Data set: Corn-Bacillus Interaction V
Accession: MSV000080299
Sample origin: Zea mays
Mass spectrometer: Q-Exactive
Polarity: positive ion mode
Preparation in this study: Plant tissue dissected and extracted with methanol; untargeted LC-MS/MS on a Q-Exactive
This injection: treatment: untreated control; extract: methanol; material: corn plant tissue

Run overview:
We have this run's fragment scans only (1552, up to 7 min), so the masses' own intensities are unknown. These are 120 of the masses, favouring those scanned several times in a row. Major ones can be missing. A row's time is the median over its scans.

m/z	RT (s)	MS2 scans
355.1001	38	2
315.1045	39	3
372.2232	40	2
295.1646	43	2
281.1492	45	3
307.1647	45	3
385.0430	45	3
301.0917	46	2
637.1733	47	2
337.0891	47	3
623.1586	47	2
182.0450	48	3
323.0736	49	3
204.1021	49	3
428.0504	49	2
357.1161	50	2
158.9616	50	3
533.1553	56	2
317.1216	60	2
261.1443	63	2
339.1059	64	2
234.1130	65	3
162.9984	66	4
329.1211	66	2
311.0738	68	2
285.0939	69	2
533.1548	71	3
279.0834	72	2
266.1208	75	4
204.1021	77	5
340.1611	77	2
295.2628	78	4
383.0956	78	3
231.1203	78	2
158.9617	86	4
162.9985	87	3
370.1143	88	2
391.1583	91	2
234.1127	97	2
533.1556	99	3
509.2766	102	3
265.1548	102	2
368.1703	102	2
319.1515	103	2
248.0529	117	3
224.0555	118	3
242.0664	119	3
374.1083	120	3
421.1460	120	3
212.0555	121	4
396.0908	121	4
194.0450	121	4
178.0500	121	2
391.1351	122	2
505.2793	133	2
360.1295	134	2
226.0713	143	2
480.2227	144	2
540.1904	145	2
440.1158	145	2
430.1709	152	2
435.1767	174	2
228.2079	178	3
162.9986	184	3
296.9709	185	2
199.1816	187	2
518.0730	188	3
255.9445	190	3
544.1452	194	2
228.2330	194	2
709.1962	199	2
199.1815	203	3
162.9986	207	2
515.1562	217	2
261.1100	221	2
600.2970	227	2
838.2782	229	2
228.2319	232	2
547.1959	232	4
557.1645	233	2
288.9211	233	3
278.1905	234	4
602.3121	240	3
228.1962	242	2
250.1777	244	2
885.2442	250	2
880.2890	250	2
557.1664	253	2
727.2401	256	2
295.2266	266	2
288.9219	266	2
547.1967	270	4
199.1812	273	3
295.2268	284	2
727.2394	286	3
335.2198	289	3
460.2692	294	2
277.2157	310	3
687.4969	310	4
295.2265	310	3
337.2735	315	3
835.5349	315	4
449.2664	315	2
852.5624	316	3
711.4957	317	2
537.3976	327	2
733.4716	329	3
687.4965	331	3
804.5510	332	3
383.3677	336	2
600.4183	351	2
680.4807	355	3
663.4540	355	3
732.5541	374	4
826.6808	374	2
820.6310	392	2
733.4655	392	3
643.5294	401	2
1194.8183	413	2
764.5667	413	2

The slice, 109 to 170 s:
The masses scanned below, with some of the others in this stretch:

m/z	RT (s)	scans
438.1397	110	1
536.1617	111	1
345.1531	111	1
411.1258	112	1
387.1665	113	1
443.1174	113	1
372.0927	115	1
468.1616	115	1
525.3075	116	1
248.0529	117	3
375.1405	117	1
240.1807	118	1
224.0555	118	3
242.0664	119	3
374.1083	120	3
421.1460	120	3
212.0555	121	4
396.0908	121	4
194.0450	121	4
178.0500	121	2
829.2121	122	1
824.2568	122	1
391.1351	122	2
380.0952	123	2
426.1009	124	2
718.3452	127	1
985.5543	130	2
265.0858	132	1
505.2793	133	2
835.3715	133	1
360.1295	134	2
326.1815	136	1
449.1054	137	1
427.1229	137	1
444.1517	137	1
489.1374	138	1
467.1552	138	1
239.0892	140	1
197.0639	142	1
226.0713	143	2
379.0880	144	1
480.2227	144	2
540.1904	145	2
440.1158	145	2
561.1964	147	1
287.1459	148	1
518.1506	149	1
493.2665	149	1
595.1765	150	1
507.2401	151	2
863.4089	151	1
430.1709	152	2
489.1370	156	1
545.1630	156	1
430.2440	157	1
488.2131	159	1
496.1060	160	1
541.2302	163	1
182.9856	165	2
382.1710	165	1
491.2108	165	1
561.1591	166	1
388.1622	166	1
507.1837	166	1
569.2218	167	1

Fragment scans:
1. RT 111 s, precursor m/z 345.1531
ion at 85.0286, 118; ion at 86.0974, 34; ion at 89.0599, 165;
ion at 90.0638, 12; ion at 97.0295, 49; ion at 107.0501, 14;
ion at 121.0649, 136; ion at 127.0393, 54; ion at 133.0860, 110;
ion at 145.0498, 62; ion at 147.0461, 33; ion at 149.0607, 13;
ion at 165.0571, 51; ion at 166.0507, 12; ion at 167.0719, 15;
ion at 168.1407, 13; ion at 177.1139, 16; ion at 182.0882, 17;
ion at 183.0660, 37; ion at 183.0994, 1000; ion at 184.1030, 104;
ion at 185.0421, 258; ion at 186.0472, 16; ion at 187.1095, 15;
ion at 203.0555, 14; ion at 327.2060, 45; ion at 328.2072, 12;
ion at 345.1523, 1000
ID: Losses from the precursor: C6H10O5 to 183.0994. Ion C14H26NaO8+, likely [M+Na]+ of C14H26O8; structure open.

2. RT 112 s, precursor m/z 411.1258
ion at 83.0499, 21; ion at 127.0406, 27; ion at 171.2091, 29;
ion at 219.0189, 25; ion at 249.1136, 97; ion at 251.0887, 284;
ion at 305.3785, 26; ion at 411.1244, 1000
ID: Ion formula probably C17H24NaO10+. This scan alone may not settle the call.

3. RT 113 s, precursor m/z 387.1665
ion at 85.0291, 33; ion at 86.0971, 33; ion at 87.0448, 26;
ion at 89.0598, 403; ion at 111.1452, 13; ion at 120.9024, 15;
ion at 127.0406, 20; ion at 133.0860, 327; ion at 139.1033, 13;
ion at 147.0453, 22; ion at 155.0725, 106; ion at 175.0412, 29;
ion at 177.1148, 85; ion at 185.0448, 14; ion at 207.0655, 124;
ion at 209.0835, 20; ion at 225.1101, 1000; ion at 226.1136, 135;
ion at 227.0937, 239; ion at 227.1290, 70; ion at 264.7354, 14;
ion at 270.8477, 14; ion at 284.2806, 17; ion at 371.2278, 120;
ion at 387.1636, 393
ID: Fragments with one fitting formula: 133.0860 C6H13O3+, 89.0598 C4H9O2+. Commonly read as 133.0860 (polyethylene glycol unit), 89.0598 (polyethylene glycol unit), though other structures fit. Tentative formulas, best first: C19H23N4O5+, score 0.46.

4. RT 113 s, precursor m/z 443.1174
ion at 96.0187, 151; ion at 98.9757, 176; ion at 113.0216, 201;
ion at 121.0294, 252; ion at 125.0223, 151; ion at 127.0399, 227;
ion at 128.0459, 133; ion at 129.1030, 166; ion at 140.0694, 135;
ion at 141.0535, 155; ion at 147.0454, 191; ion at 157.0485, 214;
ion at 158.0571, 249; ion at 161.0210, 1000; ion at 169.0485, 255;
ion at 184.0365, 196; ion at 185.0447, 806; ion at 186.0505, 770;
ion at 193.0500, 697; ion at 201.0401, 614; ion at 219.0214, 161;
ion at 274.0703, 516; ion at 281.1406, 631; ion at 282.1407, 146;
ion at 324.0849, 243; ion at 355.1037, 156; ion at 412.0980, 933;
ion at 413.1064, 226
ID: Losses from the precursor: CH2O to 413.1064. Fragments with one fitting formula: 129.1030 C6H13N2O+, 127.0399 C6H7O3+, 96.0187 C3H2N3O+.

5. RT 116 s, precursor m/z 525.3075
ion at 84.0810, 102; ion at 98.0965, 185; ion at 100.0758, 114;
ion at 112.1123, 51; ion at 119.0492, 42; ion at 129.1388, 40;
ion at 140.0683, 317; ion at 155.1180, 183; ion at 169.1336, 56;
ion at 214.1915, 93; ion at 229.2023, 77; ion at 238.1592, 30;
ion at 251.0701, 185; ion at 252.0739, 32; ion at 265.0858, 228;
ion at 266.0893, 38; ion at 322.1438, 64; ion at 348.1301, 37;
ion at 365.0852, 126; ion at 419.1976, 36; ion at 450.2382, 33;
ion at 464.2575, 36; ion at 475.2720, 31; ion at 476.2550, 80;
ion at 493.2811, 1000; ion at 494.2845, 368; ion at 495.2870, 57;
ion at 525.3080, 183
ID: Fragment formulas: 493.2811 C28H37N4O4+, 265.0858 C17H13O3+, 98.0965 C6H12N+. Ion C29H41N4O5+, likely [M+H]+ of C29H40N4O5; structure open.

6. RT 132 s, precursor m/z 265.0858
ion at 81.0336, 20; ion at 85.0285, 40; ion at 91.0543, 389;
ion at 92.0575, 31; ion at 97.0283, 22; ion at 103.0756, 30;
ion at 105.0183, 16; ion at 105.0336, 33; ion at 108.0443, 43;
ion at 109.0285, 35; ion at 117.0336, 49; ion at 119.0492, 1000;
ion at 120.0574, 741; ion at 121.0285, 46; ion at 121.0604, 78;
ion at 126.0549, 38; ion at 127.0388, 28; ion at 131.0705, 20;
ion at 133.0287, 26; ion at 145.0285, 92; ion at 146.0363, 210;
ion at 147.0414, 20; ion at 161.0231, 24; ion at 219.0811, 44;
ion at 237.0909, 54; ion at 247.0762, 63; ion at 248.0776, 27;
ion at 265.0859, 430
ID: Ion formula C17H13O3+; adduct and structure open.

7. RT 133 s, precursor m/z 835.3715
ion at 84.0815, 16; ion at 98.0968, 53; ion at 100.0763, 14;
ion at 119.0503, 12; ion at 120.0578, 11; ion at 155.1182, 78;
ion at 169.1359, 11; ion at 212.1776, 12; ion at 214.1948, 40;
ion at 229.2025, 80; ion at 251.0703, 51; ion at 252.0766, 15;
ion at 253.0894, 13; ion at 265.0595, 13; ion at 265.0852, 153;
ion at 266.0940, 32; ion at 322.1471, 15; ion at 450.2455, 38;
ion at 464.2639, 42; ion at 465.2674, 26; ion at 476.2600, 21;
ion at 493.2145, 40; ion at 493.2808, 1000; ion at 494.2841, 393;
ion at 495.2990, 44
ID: Fragments with one fitting formula: 155.1182 C8H15N2O+, 98.0968 C6H12N+.

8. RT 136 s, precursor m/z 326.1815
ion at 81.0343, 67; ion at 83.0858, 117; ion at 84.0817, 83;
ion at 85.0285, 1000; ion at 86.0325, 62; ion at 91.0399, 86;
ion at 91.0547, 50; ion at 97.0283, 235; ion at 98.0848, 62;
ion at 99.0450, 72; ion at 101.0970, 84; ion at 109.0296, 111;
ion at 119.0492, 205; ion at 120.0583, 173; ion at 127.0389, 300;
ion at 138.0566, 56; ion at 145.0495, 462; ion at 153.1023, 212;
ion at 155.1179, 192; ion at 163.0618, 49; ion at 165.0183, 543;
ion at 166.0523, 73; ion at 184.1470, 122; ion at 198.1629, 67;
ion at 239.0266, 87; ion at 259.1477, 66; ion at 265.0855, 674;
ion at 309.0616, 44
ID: Ion formula probably C13H28NO8+. This ion alone may not settle the call.

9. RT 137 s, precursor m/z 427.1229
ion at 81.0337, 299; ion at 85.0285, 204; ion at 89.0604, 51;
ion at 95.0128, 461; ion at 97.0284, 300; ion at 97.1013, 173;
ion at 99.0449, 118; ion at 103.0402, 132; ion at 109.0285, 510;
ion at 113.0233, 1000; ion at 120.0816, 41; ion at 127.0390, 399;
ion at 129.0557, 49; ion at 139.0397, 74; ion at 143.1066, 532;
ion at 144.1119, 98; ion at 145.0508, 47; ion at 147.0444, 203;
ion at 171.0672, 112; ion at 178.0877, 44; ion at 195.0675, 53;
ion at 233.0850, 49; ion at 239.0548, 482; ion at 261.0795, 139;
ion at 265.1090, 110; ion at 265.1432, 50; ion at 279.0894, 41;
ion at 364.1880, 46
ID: Ion formula probably C19H23O11+. This ion alone may not settle the call.

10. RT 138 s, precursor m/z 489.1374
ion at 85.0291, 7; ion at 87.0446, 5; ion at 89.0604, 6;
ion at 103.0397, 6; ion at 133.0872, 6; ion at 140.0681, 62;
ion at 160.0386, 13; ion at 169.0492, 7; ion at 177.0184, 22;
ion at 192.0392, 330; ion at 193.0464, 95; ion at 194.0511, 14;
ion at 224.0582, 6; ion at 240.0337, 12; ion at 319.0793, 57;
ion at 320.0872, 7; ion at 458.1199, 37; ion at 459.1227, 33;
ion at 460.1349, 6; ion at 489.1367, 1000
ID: Fragments: 319.0793 C14H16NaO7+, 193.0464 C8H10NaO4+, 177.0184 C9H5O4+. Ion C22H26NaO11+, likely [M+Na]+ of C22H26O11; structure open.

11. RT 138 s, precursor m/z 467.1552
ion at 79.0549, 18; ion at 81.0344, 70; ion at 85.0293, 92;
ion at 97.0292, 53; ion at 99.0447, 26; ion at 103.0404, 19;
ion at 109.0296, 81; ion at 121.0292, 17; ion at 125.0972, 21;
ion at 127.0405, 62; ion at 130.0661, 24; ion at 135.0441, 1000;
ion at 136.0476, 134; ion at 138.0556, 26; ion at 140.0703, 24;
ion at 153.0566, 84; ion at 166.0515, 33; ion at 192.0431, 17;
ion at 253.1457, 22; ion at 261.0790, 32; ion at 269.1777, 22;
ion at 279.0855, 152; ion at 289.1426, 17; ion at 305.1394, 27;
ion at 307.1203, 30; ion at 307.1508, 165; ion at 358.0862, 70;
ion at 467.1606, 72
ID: Elutes with scan 10, and together they fit one molecule, C22H26O11, as [M+Na]+ there and [M+H]+ here. The ion is then C22H27O11+.

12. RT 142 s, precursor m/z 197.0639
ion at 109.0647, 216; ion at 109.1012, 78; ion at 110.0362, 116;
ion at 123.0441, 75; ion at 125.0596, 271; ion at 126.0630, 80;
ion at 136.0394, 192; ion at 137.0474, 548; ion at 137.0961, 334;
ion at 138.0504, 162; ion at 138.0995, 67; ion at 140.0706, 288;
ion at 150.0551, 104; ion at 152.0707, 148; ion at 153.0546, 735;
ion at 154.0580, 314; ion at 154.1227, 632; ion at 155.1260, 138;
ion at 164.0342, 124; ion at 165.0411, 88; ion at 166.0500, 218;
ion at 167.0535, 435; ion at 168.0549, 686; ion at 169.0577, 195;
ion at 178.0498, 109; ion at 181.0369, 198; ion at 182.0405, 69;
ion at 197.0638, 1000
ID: Losses from the precursor: CH2O to 167.0535. Ion C9H10NO4+, likely [M+H]+ of C9H9NO4; structure open. The selected precursor is its M+1 isotope peak.

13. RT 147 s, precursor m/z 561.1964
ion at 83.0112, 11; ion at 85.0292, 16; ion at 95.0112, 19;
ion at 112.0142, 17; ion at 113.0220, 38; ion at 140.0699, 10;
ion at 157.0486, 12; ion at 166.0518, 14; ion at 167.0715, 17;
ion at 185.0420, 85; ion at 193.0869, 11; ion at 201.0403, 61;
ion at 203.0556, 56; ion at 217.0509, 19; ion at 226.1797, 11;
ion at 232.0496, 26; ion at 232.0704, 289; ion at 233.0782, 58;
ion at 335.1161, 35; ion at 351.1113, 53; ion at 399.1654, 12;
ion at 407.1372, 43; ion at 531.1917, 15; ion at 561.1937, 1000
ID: Peaks explained: 201.0403 C8H9O6+, 185.0420 C6H10NaO5+. Ion C26H34NaO12+, likely [M+Na]+ of C26H34O12; structure open.

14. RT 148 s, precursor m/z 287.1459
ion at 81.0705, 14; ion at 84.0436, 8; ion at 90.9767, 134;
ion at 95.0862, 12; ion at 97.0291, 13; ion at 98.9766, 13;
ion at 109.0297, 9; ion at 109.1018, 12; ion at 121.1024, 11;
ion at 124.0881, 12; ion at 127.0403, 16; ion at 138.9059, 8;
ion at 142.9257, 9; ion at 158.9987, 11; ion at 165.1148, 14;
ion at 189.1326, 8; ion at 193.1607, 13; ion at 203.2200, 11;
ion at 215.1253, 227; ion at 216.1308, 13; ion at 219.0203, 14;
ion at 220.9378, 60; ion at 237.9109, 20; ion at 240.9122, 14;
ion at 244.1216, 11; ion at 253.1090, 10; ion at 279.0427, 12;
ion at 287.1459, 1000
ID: Fragment formulas: 215.1253 C9H20NaO4+, 109.1018 C8H13+, 97.0291 C5H5O2+, 95.0862 C7H11+, 81.0705 C6H9+. Ion formula probably C12H24NaO6+.
Chance of each structure for C12H24O6 [M+Na]+:
  3-[2-[2-(2-propoxyethoxy)ethoxy]ethoxy]propanoic acid, CCCOCCOCCOCCOCCC(=O)O 24%
  CCCOCCOCCOCCOC(=O)C(C)O (in silico) 3%
  not listed 73%

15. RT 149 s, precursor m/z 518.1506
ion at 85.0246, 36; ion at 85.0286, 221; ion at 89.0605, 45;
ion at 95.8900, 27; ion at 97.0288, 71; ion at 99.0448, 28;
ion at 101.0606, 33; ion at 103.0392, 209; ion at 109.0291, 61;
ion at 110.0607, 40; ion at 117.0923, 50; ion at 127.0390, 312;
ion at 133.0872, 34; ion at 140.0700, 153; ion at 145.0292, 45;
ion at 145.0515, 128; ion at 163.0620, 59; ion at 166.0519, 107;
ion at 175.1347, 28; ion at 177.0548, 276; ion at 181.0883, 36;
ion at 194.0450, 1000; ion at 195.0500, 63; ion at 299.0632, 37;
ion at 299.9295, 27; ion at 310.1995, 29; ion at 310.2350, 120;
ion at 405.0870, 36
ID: Ion C21H28NO14+, likely [M+H]+ of C21H27NO14; structure open.

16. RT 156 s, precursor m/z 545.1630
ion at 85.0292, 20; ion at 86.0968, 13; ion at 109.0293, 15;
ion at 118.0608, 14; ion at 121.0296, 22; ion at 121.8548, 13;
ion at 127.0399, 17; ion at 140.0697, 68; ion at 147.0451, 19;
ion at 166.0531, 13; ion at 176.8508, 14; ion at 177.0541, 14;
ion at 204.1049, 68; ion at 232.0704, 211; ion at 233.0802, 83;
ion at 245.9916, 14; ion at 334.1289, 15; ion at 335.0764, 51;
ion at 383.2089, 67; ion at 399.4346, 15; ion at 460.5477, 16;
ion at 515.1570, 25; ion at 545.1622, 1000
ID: Fragments with one fitting formula: 127.0399 C6H7O3+, 109.0293 C6H5O2+, 86.0968 C5H12N+, 85.0292 C4H5O2+.

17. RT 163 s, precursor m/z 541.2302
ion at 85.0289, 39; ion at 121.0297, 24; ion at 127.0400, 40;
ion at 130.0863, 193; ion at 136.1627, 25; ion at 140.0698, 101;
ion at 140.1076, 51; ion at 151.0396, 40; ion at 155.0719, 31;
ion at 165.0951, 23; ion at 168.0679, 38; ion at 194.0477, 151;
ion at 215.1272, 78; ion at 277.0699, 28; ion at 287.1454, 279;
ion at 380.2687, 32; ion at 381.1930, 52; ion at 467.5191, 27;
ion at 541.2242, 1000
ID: Fragments with one fitting formula: 140.1076 C8H14NO+, 130.0863 C6H12NO2+, 85.0289 C4H5O2+.

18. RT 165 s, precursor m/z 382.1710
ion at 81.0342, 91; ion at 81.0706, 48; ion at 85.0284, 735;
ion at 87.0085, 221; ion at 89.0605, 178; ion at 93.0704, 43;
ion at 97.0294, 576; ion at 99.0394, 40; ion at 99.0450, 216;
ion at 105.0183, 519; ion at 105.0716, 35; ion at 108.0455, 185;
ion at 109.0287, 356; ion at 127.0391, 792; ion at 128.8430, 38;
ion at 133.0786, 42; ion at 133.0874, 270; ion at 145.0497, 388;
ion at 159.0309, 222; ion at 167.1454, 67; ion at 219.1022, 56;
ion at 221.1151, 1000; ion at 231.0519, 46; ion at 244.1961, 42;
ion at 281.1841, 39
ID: Assigned product ions: 145.0497 C6H9O4+, 127.0391 C6H7O3+, 109.0287 C6H5O2+, 105.0183 C3H5O4+, 97.0294 C5H5O2+, 85.0284 C4H5O2+. Ion formula probably C15H28NO10+.

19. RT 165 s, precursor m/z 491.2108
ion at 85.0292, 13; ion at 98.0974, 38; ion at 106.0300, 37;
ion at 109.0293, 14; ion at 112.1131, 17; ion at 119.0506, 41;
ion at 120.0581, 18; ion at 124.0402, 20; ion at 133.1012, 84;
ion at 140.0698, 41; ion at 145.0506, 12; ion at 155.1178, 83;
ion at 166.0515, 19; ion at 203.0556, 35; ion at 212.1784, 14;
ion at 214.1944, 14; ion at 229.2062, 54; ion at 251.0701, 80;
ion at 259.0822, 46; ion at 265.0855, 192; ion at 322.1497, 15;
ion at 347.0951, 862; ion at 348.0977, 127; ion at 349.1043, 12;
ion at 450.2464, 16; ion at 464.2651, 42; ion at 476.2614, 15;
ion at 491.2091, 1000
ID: [M+Na]+ of C20H36O12; a weak lead is Nonioside C, CCCCCCCC(=O)OC1OC(COC2OC(CO)C(O)C(O)C2O)C(O)C(O)C1O or something close to it. Class: Fatty Acyls.

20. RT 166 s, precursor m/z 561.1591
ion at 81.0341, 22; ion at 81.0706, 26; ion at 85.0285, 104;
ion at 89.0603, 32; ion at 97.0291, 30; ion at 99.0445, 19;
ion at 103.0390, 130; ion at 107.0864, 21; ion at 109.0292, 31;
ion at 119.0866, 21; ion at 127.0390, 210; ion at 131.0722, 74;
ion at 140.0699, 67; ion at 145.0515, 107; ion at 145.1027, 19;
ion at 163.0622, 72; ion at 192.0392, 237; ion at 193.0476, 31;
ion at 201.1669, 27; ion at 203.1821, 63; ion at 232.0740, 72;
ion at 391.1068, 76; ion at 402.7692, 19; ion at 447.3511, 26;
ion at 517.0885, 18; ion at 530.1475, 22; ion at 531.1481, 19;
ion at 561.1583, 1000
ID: Fragments with one fitting formula: 127.0390 C6H7O3+, 109.0292 C6H5O2+, 103.0390 C4H7O3+, 89.0603 C4H9O2+, 85.0285 C4H5O2+.

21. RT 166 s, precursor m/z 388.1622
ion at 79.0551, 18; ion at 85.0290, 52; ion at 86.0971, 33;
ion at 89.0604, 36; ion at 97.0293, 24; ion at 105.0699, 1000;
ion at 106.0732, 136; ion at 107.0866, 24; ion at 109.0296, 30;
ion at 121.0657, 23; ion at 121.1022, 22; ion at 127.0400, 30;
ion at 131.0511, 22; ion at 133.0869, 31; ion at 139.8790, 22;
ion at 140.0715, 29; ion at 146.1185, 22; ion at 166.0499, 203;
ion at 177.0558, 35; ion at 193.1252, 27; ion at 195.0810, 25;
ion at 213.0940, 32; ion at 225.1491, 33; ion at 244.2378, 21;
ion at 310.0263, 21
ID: Ion formula probably C17H26NO9+.

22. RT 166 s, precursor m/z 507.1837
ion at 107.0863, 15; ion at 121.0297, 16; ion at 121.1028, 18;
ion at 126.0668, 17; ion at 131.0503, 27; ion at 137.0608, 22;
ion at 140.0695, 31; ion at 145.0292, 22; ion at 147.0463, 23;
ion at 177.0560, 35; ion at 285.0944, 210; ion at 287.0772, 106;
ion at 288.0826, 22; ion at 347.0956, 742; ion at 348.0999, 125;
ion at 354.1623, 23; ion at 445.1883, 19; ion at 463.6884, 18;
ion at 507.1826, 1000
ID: Comes out with scan 19, and the two masses fit one molecule, C20H36O12, as [M+Na]+ there and [M+K]+ here. The ion is then C20H36KO12+.

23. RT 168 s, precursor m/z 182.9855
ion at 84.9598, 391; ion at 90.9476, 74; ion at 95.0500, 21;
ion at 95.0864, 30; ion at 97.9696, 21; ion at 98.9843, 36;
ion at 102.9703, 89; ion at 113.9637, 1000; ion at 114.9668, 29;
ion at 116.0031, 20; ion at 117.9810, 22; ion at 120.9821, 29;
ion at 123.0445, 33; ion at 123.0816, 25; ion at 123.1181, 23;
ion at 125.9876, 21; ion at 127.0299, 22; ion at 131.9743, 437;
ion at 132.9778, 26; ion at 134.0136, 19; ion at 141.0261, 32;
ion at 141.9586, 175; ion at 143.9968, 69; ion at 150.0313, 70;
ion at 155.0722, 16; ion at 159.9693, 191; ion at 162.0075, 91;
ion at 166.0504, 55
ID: Reads as inorganic or metal-containing ion.

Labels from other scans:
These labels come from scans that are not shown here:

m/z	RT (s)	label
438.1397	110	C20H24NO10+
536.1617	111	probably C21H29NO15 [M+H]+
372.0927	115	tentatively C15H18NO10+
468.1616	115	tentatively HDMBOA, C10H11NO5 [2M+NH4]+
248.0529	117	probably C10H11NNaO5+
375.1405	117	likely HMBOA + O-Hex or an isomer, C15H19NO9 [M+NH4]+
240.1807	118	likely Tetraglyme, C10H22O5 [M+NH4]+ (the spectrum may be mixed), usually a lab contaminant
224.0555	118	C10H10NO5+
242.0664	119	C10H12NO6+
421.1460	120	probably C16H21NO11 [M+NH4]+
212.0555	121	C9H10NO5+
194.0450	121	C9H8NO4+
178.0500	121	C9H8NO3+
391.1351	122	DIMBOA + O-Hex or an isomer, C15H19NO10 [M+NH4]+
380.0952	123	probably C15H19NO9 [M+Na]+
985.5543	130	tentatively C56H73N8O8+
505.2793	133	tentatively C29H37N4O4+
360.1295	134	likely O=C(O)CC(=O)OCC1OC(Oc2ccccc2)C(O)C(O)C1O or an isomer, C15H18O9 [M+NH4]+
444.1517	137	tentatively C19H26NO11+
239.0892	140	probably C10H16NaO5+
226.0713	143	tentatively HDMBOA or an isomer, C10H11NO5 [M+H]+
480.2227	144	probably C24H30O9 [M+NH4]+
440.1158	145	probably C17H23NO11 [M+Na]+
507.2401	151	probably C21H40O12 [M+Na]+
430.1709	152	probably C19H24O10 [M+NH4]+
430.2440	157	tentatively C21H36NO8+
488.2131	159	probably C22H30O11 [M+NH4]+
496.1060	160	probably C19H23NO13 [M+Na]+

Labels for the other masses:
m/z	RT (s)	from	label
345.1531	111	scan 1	probably C14H26O8 [M+Na]+
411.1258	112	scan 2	tentatively C17H24NaO10+
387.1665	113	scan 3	unassigned
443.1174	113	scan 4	unassigned
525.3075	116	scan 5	probably C29H40N4O5 [M+H]+
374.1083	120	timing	probably [M+H]+ of the molecule that gives 391.1351 (DIMBOA + O-Hex or an isomer)
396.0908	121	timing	probably [M+Na]+ of the molecule that gives 391.1351 (DIMBOA + O-Hex or an isomer)
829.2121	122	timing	probably [2M+Na]+ of the molecule that gives 421.1460 (C16H21NO11)
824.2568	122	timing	probably [2M+NH4]+ of the molecule that gives 421.1460 (C16H21NO11)
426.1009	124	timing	probably [M+Na]+ of the molecule that gives 421.1460 (C16H21NO11)
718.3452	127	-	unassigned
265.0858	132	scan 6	C17H13O3+
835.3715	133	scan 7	unassigned
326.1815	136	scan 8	tentatively C13H28NO8+
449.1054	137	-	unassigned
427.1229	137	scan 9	tentatively C19H23O11+
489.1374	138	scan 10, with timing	probably [M+Na]+ of the molecule that gives 467.1552 (C22H26O11)
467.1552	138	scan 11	probably C22H26O11 [M+H]+
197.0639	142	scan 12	perhaps an isotope peak of C9H10NO4+
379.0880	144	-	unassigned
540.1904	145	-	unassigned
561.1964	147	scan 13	probably C26H34O12 [M+Na]+
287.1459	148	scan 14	tentatively C12H24NaO6+
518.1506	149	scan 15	probably C21H27NO14 [M+H]+
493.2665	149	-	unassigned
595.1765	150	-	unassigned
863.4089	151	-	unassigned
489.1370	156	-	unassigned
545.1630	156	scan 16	unassigned
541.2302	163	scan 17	unassigned
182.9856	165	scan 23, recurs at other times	probably an inorganic or metal-containing ion (perhaps background, or a peak's tail)
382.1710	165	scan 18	tentatively C15H28NO10+
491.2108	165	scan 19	tentatively Nonioside C or an isomer, C20H36O12 [M+Na]+
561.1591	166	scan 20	unassigned
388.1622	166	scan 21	tentatively C17H26NO9+
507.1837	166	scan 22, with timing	probably [M+K]+ of the molecule that gives 491.2108 (tentatively Nonioside C or an isomer)
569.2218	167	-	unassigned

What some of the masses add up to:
- At 120 s, 4 masses probably come from one molecule, C16H21NO11: 421.1460 [M+NH4]+, 426.1009 [M+Na]+, 829.2121 [2M+Na]+ and 824.2568 [2M+NH4]+.
- At 122 s, 3 masses probably come from one molecule, DIMBOA + O-Hex or an isomer (C15H19NO10): 391.1351 [M+NH4]+, 374.1083 [M+H]+ and 396.0908 [M+Na]+.
- At 138 s, 2 masses probably come from one molecule, C22H26O11: 467.1552 [M+H]+ and 489.1374 [M+Na]+.
- At 165 s, 2 masses probably come from one molecule, tentatively Nonioside C or an isomer (C20H36O12): 491.2108 [M+Na]+ and 507.1837 [M+K]+.